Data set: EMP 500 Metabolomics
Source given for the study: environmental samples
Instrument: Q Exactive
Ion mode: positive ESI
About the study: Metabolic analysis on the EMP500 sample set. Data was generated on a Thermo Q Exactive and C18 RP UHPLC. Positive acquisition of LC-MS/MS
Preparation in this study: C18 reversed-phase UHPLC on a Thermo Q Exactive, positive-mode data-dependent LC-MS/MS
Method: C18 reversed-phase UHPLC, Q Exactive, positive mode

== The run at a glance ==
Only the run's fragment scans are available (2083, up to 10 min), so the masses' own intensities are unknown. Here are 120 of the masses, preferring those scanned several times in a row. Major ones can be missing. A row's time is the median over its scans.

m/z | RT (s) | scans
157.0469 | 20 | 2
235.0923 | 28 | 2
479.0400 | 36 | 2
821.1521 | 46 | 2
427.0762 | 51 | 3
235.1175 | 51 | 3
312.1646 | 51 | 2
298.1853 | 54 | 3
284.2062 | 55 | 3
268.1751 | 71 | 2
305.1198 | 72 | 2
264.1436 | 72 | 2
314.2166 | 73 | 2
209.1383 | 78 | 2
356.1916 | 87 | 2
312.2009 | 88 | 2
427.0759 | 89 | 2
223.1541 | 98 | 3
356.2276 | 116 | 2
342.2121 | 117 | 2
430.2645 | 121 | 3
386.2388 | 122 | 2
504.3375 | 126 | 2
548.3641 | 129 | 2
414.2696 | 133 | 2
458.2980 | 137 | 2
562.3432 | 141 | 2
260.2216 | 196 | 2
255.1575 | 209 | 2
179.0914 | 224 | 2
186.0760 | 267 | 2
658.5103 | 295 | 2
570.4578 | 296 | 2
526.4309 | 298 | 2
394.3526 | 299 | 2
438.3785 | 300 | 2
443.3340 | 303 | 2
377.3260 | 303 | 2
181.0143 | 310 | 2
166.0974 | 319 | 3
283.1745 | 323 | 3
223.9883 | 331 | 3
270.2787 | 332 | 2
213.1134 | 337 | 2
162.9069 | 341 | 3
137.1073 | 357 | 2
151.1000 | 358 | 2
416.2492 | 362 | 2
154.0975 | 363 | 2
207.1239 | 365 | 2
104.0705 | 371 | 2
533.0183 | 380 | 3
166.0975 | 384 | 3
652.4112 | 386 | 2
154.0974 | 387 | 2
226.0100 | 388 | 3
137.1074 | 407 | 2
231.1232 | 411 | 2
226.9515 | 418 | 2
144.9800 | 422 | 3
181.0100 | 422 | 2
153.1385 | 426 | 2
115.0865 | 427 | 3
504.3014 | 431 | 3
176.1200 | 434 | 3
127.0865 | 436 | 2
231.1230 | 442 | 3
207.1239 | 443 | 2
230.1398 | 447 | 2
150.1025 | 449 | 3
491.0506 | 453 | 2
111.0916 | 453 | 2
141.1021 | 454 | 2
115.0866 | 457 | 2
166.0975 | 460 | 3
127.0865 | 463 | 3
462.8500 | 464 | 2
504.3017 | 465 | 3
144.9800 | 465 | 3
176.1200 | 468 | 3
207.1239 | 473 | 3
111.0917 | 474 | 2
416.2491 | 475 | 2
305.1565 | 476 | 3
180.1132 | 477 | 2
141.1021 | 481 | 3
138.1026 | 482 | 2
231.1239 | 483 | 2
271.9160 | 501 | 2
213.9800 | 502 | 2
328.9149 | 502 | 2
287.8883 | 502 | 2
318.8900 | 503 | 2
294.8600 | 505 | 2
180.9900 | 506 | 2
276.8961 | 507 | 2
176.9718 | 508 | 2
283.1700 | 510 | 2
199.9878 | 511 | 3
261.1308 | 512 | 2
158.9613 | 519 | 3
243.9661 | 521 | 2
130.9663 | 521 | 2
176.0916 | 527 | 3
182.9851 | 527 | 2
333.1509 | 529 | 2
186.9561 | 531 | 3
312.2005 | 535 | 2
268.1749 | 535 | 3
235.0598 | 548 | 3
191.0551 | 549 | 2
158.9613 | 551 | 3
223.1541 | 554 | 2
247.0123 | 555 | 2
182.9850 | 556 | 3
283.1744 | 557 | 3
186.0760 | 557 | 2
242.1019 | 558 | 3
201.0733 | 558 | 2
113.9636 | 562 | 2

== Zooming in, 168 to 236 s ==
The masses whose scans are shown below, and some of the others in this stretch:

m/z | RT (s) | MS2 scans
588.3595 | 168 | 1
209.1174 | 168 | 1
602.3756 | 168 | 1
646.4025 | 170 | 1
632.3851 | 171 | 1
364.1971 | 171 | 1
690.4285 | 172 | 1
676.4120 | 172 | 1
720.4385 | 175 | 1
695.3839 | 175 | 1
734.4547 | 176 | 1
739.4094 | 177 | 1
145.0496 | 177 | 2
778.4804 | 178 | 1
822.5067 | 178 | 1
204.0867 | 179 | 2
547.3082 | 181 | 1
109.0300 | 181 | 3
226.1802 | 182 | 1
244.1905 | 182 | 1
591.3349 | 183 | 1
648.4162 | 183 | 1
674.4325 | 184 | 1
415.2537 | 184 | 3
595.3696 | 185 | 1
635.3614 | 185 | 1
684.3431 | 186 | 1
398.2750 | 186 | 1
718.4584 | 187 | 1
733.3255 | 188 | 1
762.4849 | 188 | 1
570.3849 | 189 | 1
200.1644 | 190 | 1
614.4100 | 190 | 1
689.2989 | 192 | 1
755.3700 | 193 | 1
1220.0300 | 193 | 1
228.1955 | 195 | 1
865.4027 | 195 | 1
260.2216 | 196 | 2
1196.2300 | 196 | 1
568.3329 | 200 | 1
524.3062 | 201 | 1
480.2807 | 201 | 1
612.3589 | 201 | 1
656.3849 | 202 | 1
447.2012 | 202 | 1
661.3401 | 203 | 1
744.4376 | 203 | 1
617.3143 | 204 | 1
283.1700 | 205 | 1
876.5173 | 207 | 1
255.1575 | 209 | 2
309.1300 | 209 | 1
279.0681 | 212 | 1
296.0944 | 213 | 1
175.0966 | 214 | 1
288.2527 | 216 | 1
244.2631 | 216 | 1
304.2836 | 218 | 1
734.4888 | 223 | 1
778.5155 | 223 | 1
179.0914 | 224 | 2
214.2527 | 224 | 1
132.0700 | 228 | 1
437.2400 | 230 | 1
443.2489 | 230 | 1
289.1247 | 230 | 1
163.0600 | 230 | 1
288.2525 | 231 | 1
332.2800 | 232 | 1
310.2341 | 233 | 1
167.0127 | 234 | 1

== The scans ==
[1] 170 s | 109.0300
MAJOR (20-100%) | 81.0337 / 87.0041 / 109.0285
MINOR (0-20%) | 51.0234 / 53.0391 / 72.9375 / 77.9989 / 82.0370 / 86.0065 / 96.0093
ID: Ion C6H5O2+, likely [M+H]+ of C6H4O2; structure open. (p = 0.80).
Structure candidates for C6H4O2 [M+H]+, most likely first:
  1,4-benzoquinone, O=C1C=CC(=O)C=C1: 30%
  1,2-Benzoquinone, O=C1C=CC=CC1=O: 7%
  7-oxabicyclo[2.2.1]hepta-3,5-dien-2-one, O=C1C=C2C=CC1O2: 4%
  not listed: 59%
Peaks:
  53.0391 C4H5+ (loss of C2O2)
  81.0337 C5H5O+ (loss of CO)
  109.0285 precursor

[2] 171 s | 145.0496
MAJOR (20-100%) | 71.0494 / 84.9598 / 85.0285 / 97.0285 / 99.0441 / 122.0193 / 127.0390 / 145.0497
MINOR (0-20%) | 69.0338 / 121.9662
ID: Best ion formula, uncertain: C6H9O4+. (p = 0.88).
Peaks:
  69.0338 C4H5O+ (loss of C2H4O3)
  71.0494 C4H7O+ (loss of C2H2O3)
  85.0285 C4H5O2+ (loss of C2H4O2)
  97.0285 C5H5O2+ (loss of CH4O2)
  99.0441 C5H7O2+ (loss of CH2O2)
  127.0390 C6H7O3+ (loss of H2O)
  145.0497 precursor

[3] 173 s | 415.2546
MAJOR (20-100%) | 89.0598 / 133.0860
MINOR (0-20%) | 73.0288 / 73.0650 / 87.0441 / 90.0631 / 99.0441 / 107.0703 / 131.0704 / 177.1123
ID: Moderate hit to Nonaethylene glycol, OCCOCCOCCOCCOCCOCCOCCOCCOCCO; C18H38O10 as [M+H]+. The formula is firmer than the structure.
Peaks:
  87.0441 C4H7O2+
  89.0598 C4H9O2+
  107.0703 C4H11O3+
  131.0704 C6H11O3+
  177.1123 C8H17O4+

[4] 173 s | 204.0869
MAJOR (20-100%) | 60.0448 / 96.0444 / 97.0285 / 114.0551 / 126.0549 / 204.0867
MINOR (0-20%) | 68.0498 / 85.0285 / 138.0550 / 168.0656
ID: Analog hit: Glucosamine | NC1C(O)OC(CO)C(O)C1O | [M+H-H2O]+ | delta +42.0106 | +C2H2O. Ion formula C8H14NO5+. The link is tentative.
Peaks:
  60.0448 C2H6NO+
  68.0498 C4H6N+
  85.0285 C4H5O2+
  96.0444 C5H6NO+
  97.0285 C5H5O2+
  114.0551 C5H8NO2+ (loss of C3H6O3)
  126.0549 C6H8NO2+ (loss of C2H6O3)
  138.0550 C7H8NO2+
  168.0656 C8H10NO3+ (loss of 2 H2O)
  204.0867 precursor

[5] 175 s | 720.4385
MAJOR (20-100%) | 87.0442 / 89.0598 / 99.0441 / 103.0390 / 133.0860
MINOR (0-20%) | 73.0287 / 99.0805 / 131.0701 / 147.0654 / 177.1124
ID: Fragments with one fitting formula: 131.0701 C6H11O3+, 103.0390 C4H7O3+, 99.0805 C6H11O+, 99.0441 C5H7O2+, 89.0598 C4H9O2+, 87.0442 C4H7O2+, 73.0287 C3H5O2+. Possible markers: 89.0598 (polyethylene glycol unit). Tentative formulas, best first: C32H66NO16+, score 0.46.

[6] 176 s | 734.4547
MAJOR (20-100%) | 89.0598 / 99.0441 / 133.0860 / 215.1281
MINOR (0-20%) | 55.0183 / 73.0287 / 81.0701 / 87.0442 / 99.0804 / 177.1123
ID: Ion C33H68NO16+, likely [M+NH4]+ of C33H64O16; structure open. (p = 0.97).
Peaks:
  55.0183 C3H3O+
  73.0287 C3H5O2+
  81.0701 C6H9+
  87.0442 C4H7O2+
  89.0598 C4H9O2+
  99.0441 C5H7O2+
  99.0804 C6H11O+
  177.1123 C8H17O4+
  215.1281 C11H19O4+

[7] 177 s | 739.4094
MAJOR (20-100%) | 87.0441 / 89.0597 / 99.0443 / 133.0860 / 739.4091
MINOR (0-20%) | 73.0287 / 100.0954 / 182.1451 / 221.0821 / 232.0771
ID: Appears at about the same time as scan 6, and the two masses fit one molecule, C33H64O16, as [M+NH4]+ there and [M+Na]+ here. That would make the ion C33H64NaO16+.
Peaks:
  73.0287 C3H5O2+
  87.0441 C4H7O2+
  89.0597 C4H9O2+
  99.0443 C5H7O2+
  739.4091 precursor

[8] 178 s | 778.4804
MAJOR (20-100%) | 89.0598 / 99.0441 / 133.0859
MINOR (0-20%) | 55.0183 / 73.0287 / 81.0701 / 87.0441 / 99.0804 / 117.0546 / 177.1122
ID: Ion C35H72NO17+, likely [M+NH4]+ of C35H68O17; structure open. (p = 0.98).
Structure candidates for C35H68O17 [M+NH4]+, most likely first:
  C#CCOCCOCCOCCOCCOCCOCCOCCOCCOCCOCCOCCOCCOCCOCCOCCOCCO: 16%
  not listed: 84%
Peaks:
  55.0183 C3H3O+
  73.0287 C3H5O2+
  81.0701 C6H9+
  87.0441 C4H7O2+
  89.0598 C4H9O2+
  99.0441 C5H7O2+
  99.0804 C6H11O+
  117.0546 C5H9O3+
  177.1122 C8H17O4+

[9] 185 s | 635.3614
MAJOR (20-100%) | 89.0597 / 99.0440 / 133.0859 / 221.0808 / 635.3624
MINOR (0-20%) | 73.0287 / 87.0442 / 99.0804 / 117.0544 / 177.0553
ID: Fragments with one fitting formula: 117.0544 C5H9O3+, 99.0804 C6H11O+, 99.0440 C5H7O2+, 89.0597 C4H9O2+, 87.0442 C4H7O2+, 73.0287 C3H5O2+. Possible markers: 89.0597 (polyethylene glycol unit). Tentative formulas, best first: C31H55O13+, score 0.22; C35H55O8S+, score 0.13.

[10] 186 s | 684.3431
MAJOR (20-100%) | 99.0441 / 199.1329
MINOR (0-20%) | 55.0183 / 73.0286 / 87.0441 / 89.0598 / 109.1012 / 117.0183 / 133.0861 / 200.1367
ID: Tentative formulas, best first: C30H54NO16+, score 0.74. Under C30H54NO16+: fragments: 199.1329 C11H19O3+, 117.0183 C4H5O4+, 99.0441 C5H7O2+, 89.0598 C4H9O2+, 73.0286 C3H5O2+, 55.0183 C3H3O+.

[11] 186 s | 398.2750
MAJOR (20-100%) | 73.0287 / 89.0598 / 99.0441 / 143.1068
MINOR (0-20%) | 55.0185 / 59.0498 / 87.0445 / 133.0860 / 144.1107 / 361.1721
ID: Ion C18H40NO8+, likely [M+NH4]+ of C18H36O8; structure open. (p = 0.98).
Peaks:
  73.0287 C3H5O2+
  89.0598 C4H9O2+
  99.0441 C5H7O2+
  143.1068 C8H15O2+

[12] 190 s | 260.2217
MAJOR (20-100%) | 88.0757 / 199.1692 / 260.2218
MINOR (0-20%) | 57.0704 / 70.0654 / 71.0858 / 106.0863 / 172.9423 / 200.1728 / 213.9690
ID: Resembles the [M+H]+ spectrum of Lauryl diethanolamide (CCCCCCCCCCCC(=O)N(CCO)CCO, m/z 288.2533); the precursor differs by -C2H4. Ion C14H30NO3+, neutral C14H29NO3. Reads as C2H4 fewer (chain two carbons shorter). The link is tentative.
Peaks:
  57.0704 C4H9+
  70.0654 C4H8N+
  71.0858 C5H11+
  88.0757 C4H10NO+
  106.0863 C4H12NO2+
  199.1692 C12H23O2+ (loss of C2H7NO)
  260.2218 precursor

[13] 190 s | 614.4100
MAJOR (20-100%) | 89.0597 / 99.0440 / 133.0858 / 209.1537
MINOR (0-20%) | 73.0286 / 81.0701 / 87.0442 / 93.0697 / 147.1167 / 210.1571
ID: Fragments with one fitting formula: 147.1167 C11H15+, 99.0440 C5H7O2+, 93.0697 C7H9+, 89.0597 C4H9O2+, 87.0442 C4H7O2+, 81.0701 C6H9+, 73.0286 C3H5O2+. Possible markers: 89.0597 (polyethylene glycol unit). Tentative formulas, best first: C29H60NO12+, score 0.29.

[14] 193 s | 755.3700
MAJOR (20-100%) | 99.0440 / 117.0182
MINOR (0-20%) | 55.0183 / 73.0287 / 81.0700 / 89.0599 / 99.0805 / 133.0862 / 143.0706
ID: Level 4: C34H58O18 | [M+H]+.
Peaks:
  55.0183 C3H3O+
  89.0599 C4H9O2+
  99.0440 C5H7O2+
  117.0182 C4H5O4+

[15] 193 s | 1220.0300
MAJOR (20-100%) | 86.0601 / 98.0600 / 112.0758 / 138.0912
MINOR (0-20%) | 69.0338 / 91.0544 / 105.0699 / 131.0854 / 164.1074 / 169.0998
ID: Fragments with one fitting formula: 164.1074 C10H14NO+, 138.0912 C8H12NO+, 131.0854 C10H11+, 112.0758 C6H10NO+, 105.0699 C8H9+, 98.0600 C5H8NO+, 91.0544 C7H7+, 86.0601 C4H8NO+, 69.0338 C4H5O+.

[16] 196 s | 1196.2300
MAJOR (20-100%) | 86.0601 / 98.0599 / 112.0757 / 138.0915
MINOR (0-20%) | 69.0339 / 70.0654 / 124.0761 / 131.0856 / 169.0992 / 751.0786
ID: Fragments with one fitting formula: 138.0915 C8H12NO+, 131.0856 C10H11+, 124.0761 C7H10NO+, 112.0757 C6H10NO+, 98.0599 C5H8NO+, 86.0601 C4H8NO+, 70.0654 C4H8N+, 69.0339 C4H5O+.

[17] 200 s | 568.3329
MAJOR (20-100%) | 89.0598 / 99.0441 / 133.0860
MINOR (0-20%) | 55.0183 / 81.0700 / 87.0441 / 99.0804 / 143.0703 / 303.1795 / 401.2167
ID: Ion C26H50NO12+, likely [M+NH4]+ of C26H46O12; structure open. (p = 0.97). Class: Carboxylic acids and derivatives.
Peaks:
  55.0183 C3H3O+
  81.0700 C6H9+
  87.0441 C4H7O2+
  89.0598 C4H9O2+
  99.0441 C5H7O2+
  99.0804 C6H11O+
  303.1795 C15H27O6+

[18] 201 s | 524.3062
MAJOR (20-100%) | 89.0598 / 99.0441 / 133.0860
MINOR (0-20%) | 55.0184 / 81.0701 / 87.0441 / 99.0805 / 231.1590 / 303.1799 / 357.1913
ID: Ion C24H46NO11+, likely [M+NH4]+ of C24H42O11; structure open. (p = 0.98).
Peaks:
  55.0184 C3H3O+
  81.0701 C6H9+
  87.0441 C4H7O2+
  89.0598 C4H9O2+
  99.0441 C5H7O2+
  99.0805 C6H11O+
  303.1799 C15H27O6+

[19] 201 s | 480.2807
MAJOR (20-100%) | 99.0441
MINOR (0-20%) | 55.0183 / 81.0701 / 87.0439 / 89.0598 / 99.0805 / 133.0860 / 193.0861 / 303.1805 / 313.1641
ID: Ion C22H42NO10+, likely [M+NH4]+ of C22H38O10; structure open. (p = 0.94).
Peaks:
  55.0183 C3H3O+
  81.0701 C6H9+
  89.0598 C4H9O2+
  99.0441 C5H7O2+
  99.0805 C6H11O+
  193.0861 C11H13O3+
  303.1805 C15H27O6+

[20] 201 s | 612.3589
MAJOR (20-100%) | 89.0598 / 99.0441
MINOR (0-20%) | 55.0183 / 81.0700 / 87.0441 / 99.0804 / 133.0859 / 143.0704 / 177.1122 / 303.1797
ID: Ion C28H54NO13+, likely [M+NH4]+ of C28H50O13; structure open. (p = 0.98).
Peaks:
  55.0183 C3H3O+
  81.0700 C6H9+
  87.0441 C4H7O2+
  89.0598 C4H9O2+
  99.0441 C5H7O2+
  99.0804 C6H11O+
  177.1122 C8H17O4+

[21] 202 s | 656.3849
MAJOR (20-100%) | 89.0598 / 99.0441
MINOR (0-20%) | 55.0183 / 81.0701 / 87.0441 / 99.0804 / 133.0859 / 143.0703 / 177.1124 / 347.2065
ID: Ion C30H58NO14+, likely [M+NH4]+ of C30H54O14; structure open. (p = 0.99). Class: Carboxylic acids and derivatives.
Peaks:
  55.0183 C3H3O+
  87.0441 C4H7O2+
  89.0598 C4H9O2+
  99.0441 C5H7O2+
  99.0804 C6H11O+
  177.1124 C8H17O4+

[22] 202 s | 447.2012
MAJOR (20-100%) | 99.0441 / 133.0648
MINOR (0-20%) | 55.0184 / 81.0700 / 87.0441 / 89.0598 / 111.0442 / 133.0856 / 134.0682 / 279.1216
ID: The ion is C24H31O8+. (p = 0.93).
Peaks:
  89.0598 C4H9O2+
  99.0441 C5H7O2+
  133.0648 C9H9O+

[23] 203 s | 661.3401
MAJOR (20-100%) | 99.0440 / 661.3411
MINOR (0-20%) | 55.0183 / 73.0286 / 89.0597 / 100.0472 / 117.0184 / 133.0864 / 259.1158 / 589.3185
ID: Elutes with scan 21, and together they fit one molecule, C30H54O14, as [M+NH4]+ there and [M+Na]+ here. The ion is then C30H54NaO14+.
Peaks:
  55.0183 C3H3O+
  73.0286 C3H5O2+
  89.0597 C4H9O2+
  99.0440 C5H7O2+
  117.0184 C4H5O4+
  259.1158 C10H20NaO6+
  589.3185 C27H50NaO12+ (loss of C3H4O2)
  661.3411 precursor

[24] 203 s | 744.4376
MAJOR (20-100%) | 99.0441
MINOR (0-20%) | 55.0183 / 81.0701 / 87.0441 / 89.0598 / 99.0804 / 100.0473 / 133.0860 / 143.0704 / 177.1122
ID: Ion C34H66NO16+, likely [M+NH4]+ of C34H62O16; structure open. (p = 0.99).
Peaks:
  55.0183 C3H3O+
  89.0598 C4H9O2+
  99.0441 C5H7O2+
  99.0804 C6H11O+
  143.0704 C7H11O3+

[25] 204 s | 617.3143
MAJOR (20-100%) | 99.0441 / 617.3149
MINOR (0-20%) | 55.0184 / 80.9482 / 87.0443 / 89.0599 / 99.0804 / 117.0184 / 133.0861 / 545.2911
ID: Appears at about the same time as scan 20, and the two masses fit one molecule, C28H50O13, as [M+NH4]+ there and [M+Na]+ here. Tentatively C#CCOCCOCCOCCOCCOCCOCCOCCOCCOCCOCCOCCOC(=O)C=C (C28H50O13, [M+Na]+). (p = 0.65).
Structure candidates for C28H50O13 [M+Na]+, most likely first:
  C#CCOCCOCCOCCOCCOCCOCCOCCOCCOCCOCCOCCOC(=O)C=C: 65%
  not listed: 35%
Peaks:
  55.0184 C3H3O+
  87.0443 C4H7O2+
  89.0599 C4H9O2+
  99.0441 C5H7O2+
  99.0804 C6H11O+
  117.0184 C4H5O4+
  545.2911 C25H46NaO11+ (loss of C3H4O2)
  617.3149 precursor

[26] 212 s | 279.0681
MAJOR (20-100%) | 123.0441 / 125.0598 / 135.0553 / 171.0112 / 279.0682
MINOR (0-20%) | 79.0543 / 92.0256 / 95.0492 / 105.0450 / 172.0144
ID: Likely 1-methoxy-4-(4-methoxyphenyl)sulfonylbenzene, COc1ccc(S(=O)(=O)c2ccc(OC)cc2)cc1 (C14H14O4S, [M+H]+). (p = 0.78). Class: Benzene and substituted derivatives.
Structure candidates for C14H14O4S [M+H]+, most likely first:
  1-methoxy-4-(4-methoxyphenyl)sulfonylbenzene, COc1ccc(S(=O)(=O)c2ccc(OC)cc2)cc1: 78%
  not listed: 22%
Peaks:
  95.0492 C6H7O+
  123.0441 C7H7O2+
  125.0598 C7H9O2+
  171.0112 C7H7O3S+
  279.0682 precursor

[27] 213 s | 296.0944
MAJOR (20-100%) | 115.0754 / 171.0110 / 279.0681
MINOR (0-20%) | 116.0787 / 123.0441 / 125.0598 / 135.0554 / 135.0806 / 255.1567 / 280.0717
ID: Elutes with scan 26, and together they fit one molecule, C14H14O4S, as [M+H]+ there and [M+NH4]+ here. The ion is then C14H18NO4S+.
Peaks:
  115.0754 C6H11O2+
  123.0441 C7H7O2+
  125.0598 C7H9O2+
  171.0110 C7H7O3S+
  279.0681 C14H15O4S+ (loss of NH3)

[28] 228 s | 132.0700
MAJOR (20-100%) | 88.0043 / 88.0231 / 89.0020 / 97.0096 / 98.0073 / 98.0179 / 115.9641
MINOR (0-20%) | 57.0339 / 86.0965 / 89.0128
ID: Fragments with one fitting formula: 86.0965 C5H12N+. Possible markers: 86.0965 (leucine or isoleucine immonium).

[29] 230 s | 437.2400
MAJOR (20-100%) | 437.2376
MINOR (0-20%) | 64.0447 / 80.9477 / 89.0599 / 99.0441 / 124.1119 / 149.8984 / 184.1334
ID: Fragments with one fitting formula: 124.1119 C8H14N+, 99.0441 C5H7O2+, 89.0599 C4H9O2+. Possible markers: 89.0599 (polyethylene glycol unit).

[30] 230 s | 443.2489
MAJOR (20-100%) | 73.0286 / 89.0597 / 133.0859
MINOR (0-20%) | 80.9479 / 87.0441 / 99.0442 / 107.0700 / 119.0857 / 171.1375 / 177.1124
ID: Ion C19H39O11+, likely [M+H]+ of C19H38O11; structure open. (p = 0.76).
Structure candidates for C19H38O11 [M+H]+, most likely first:
  O=COCCOCCOCCOCCOCCOCCOCCOCCOCCO (in silico): 17%
  O=C(O)CCOCCOCCOCCOCCOCCOCCOCCOCCO: 5%
  not listed: 78%
Peaks:
  73.0286 C3H5O2+
  87.0441 C4H7O2+
  89.0597 C4H9O2+
  119.0857 C9H11+

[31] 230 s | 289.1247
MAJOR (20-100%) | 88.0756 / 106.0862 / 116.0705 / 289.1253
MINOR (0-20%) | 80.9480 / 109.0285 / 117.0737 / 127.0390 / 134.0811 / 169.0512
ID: Best ion formula, uncertain: C11H22NaO7+. This ion alone may not settle the call. Some main peaks are unassigned, so the spectrum may be mixed.

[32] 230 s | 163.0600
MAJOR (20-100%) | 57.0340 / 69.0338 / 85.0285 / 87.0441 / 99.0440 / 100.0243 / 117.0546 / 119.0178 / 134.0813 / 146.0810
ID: Best ion formula, uncertain: C6H11O5+.

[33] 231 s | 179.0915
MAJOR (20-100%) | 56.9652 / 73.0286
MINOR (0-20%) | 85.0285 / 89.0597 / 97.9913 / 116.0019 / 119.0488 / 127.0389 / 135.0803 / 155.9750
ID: Best ion formula, uncertain: C7H15O5+. (p = 0.63).
Structure candidates for C7H14O5 [M+H]+, most likely first:
  2-[2-(2-hydroxyethoxy)ethoxy]ethyl formate, O=COCCOCCOCCO: 40%
  not listed: 60%
Peaks:
  73.0286 C3H5O2+
  85.0285 C4H5O2+
  89.0597 C4H9O2+ (loss of C3H6O3)

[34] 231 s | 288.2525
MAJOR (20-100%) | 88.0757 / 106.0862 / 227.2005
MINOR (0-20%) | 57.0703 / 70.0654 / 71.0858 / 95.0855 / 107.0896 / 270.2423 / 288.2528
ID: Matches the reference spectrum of Lauryl diethanolamide. Formula C16H33NO3, ion [M+H]+, structure CCCCCCCCCCCC(=O)N(CCO)CCO. Chain isomers are possible. Compound class: Lipids and lipid-like molecules / Fatty Acyls.
Peaks:
  57.0703 C4H9+
  70.0654 C4H8N+
  71.0858 C5H11+
  88.0757 C4H10NO+
  95.0855 C7H11+
  106.0862 C4H12NO2+
  227.2005 C14H27O2+ (loss of C2H7NO)
  270.2423 C16H32NO2+ (loss of H2O)
  288.2528 precursor

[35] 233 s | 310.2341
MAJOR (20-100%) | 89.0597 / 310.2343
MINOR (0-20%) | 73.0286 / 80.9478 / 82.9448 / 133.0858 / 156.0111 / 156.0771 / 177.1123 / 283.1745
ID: Elutes with scan 34, and the two masses fit one molecule, C16H33NO3, as [M+H]+ there and [M+Na]+ here. The ion is then C16H33NNaO3+.
Peaks:
  73.0286 C3H5O2+
  310.2343 precursor

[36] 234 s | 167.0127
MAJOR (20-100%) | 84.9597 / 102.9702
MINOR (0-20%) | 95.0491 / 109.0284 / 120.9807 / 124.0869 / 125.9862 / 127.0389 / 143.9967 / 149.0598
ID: Reads as inorganic or metal-containing ion. (p = 0.80)

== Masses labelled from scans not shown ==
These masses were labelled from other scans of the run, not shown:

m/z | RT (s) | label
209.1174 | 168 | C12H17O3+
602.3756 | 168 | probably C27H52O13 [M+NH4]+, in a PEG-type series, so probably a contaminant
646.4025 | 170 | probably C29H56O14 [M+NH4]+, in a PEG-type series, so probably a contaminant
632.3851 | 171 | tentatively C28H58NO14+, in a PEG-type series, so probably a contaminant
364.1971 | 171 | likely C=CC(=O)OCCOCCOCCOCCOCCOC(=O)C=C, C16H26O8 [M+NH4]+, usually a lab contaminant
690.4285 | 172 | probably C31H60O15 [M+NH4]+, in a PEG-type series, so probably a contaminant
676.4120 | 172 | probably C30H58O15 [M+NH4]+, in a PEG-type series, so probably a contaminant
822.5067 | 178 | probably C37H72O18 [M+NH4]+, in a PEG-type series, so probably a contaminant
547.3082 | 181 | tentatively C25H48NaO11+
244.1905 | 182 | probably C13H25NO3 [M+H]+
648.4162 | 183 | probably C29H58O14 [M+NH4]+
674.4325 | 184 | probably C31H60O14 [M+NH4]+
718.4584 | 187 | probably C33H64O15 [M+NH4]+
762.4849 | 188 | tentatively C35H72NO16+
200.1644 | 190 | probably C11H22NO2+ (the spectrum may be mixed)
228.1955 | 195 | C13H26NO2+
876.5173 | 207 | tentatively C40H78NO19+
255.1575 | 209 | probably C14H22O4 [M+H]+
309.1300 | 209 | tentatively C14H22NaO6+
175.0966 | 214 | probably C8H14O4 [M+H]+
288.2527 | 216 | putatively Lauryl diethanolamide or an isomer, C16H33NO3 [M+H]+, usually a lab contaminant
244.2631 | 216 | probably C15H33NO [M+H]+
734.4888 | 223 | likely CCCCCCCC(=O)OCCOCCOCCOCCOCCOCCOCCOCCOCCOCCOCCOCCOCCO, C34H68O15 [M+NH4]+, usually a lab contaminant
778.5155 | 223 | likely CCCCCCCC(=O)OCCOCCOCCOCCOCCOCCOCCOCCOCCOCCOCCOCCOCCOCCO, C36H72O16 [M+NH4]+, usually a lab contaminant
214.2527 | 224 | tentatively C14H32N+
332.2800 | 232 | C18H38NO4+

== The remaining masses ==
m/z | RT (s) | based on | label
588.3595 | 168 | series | probably a PEG-type polymer or detergent, one of a series 44.026 Da apart in neutral mass
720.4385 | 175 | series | probably a PEG-type polymer or detergent, one of a series 44.026 Da apart in neutral mass
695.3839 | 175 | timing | probably [M+Na]+ of the molecule that gives 690.4285 (C31H60O15), in a PEG-type series, so probably a contaminant
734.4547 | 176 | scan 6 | probably C33H64O16 [M+NH4]+, in a PEG-type series, so probably a contaminant
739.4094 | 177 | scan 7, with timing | probably [M+Na]+ of the molecule that gives 734.4547 (C33H64O16), in a PEG-type series, so probably a contaminant
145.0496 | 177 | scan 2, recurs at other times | tentatively C6H9O4+ (perhaps background, or a peak's tail)
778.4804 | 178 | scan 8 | probably C35H68O17 [M+NH4]+, in a PEG-type series, so probably a contaminant
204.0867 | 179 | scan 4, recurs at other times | C8H14NO5+ (perhaps background, or a peak's tail)
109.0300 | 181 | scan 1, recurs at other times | probably C6H4O2 [M+H]+ (perhaps background, or a peak's tail)
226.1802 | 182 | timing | probably [M+H-H2O]+ of the molecule that gives 244.1905 (C13H25NO3)
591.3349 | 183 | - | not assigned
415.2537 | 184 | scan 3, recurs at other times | tentatively Nonaethylene glycol or an isomer, C18H38O10 [M+H]+, usually a lab contaminant (perhaps background, or a peak's tail)
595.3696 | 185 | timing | probably [M+H-2H2O]+ of the molecule that gives 648.4162 (C29H58O14)
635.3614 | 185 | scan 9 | not assigned
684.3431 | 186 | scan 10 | not assigned
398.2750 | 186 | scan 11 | probably C18H36O8 [M+NH4]+
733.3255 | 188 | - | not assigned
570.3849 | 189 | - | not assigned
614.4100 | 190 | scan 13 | not assigned
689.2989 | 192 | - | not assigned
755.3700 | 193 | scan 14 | probably C34H58O18 [M+H]+
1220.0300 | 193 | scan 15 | not assigned
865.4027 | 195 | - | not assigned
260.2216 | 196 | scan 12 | probably C14H29NO3 [M+H]+
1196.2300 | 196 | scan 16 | not assigned
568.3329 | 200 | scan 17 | probably C26H46O12 [M+NH4]+, in a PEG-type series, so probably a contaminant
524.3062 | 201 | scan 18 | probably C24H42O11 [M+NH4]+, in a PEG-type series, so probably a contaminant
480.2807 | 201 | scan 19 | probably C22H38O10 [M+NH4]+, in a PEG-type series, so probably a contaminant
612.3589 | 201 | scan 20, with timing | probably [M+NH4]+ of the molecule that gives 617.3143 (C28H50O13), usually a lab contaminant
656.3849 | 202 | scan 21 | probably C30H54O14 [M+NH4]+, in a PEG-type series, so probably a contaminant
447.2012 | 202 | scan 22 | C24H31O8+
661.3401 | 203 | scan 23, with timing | probably [M+Na]+ of the molecule that gives 656.3849 (C30H54O14), in a PEG-type series, so probably a contaminant
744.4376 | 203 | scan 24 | probably C34H62O16 [M+NH4]+
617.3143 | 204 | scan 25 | tentatively C#CCOCCOCCOCCOCCOCCOCCOCCOCCOCCOCCOCCOC(=O)C=C, C28H50O13 [M+Na]+, usually a lab contaminant
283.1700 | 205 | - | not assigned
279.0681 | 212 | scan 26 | likely 1-methoxy-4-(4-methoxyphenyl)sulfonylbenzene, C14H14O4S [M+H]+
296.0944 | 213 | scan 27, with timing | probably [M+NH4]+ of the molecule that gives 279.0681 (likely 1-methoxy-4-(4-methoxyphenyl)sulfonylbenzene)
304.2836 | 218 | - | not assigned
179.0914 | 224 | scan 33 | tentatively C7H15O5+
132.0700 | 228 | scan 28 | not assigned
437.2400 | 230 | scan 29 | not assigned
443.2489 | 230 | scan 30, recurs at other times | probably C19H38O11 [M+H]+ (perhaps background, or a peak's tail)
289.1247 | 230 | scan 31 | tentatively C11H22NaO7+ (the spectrum may be mixed)
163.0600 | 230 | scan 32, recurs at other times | tentatively C6H11O5+ (perhaps background, or a peak's tail)
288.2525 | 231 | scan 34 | putatively Lauryl diethanolamide or an isomer, C16H33NO3 [M+H]+, usually a lab contaminant
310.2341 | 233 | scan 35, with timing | probably [M+Na]+ of the molecule that gives 288.2525 (putatively Lauryl diethanolamide or an isomer), usually a lab contaminant
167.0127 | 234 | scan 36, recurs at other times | probably an inorganic or metal-containing ion (perhaps background, or a peak's tail)

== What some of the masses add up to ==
- At 172 s, 2 masses probably come from one molecule, C31H60O15, in a PEG-type series, so probably a contaminant: 690.4285 [M+NH4]+ and 695.3839 [M+Na]+.
- At 176 s, 2 masses probably come from one molecule, C33H64O16, in a PEG-type series, so probably a contaminant: 734.4547 [M+NH4]+ and 739.4094 [M+Na]+.
- At 182 s, 2 masses probably come from one molecule, C13H25NO3: 244.1905 [M+H]+ and 226.1802 [M+H-H2O]+.
- At 183 s, 2 masses probably come from one molecule, C29H58O14: 648.4162 [M+NH4]+ and 595.3696 [M+H-2H2O]+.
- At 202 s, 2 masses probably come from one molecule, C30H54O14, in a PEG-type series, so probably a contaminant: 656.3849 [M+NH4]+ and 661.3401 [M+Na]+.
- At 204 s, 2 masses probably come from one molecule, tentatively C#CCOCCOCCOCCOCCOCCOCCOCCOCCOCCOCCOCCOC(=O)C=C (C28H50O13), usually a lab contaminant: 617.3143 [M+Na]+ and 612.3589 [M+NH4]+.
- At 212 s, 2 masses probably come from one molecule, likely 1-methoxy-4-(4-methoxyphenyl)sulfonylbenzene (C14H14O4S): 279.0681 [M+H]+ and 296.0944 [M+NH4]+.
- At 231 s, 2 masses probably come from one molecule, putatively Lauryl diethanolamide or an isomer (C16H33NO3), usually a lab contaminant: 288.2525 [M+H]+ and 310.2341 [M+Na]+.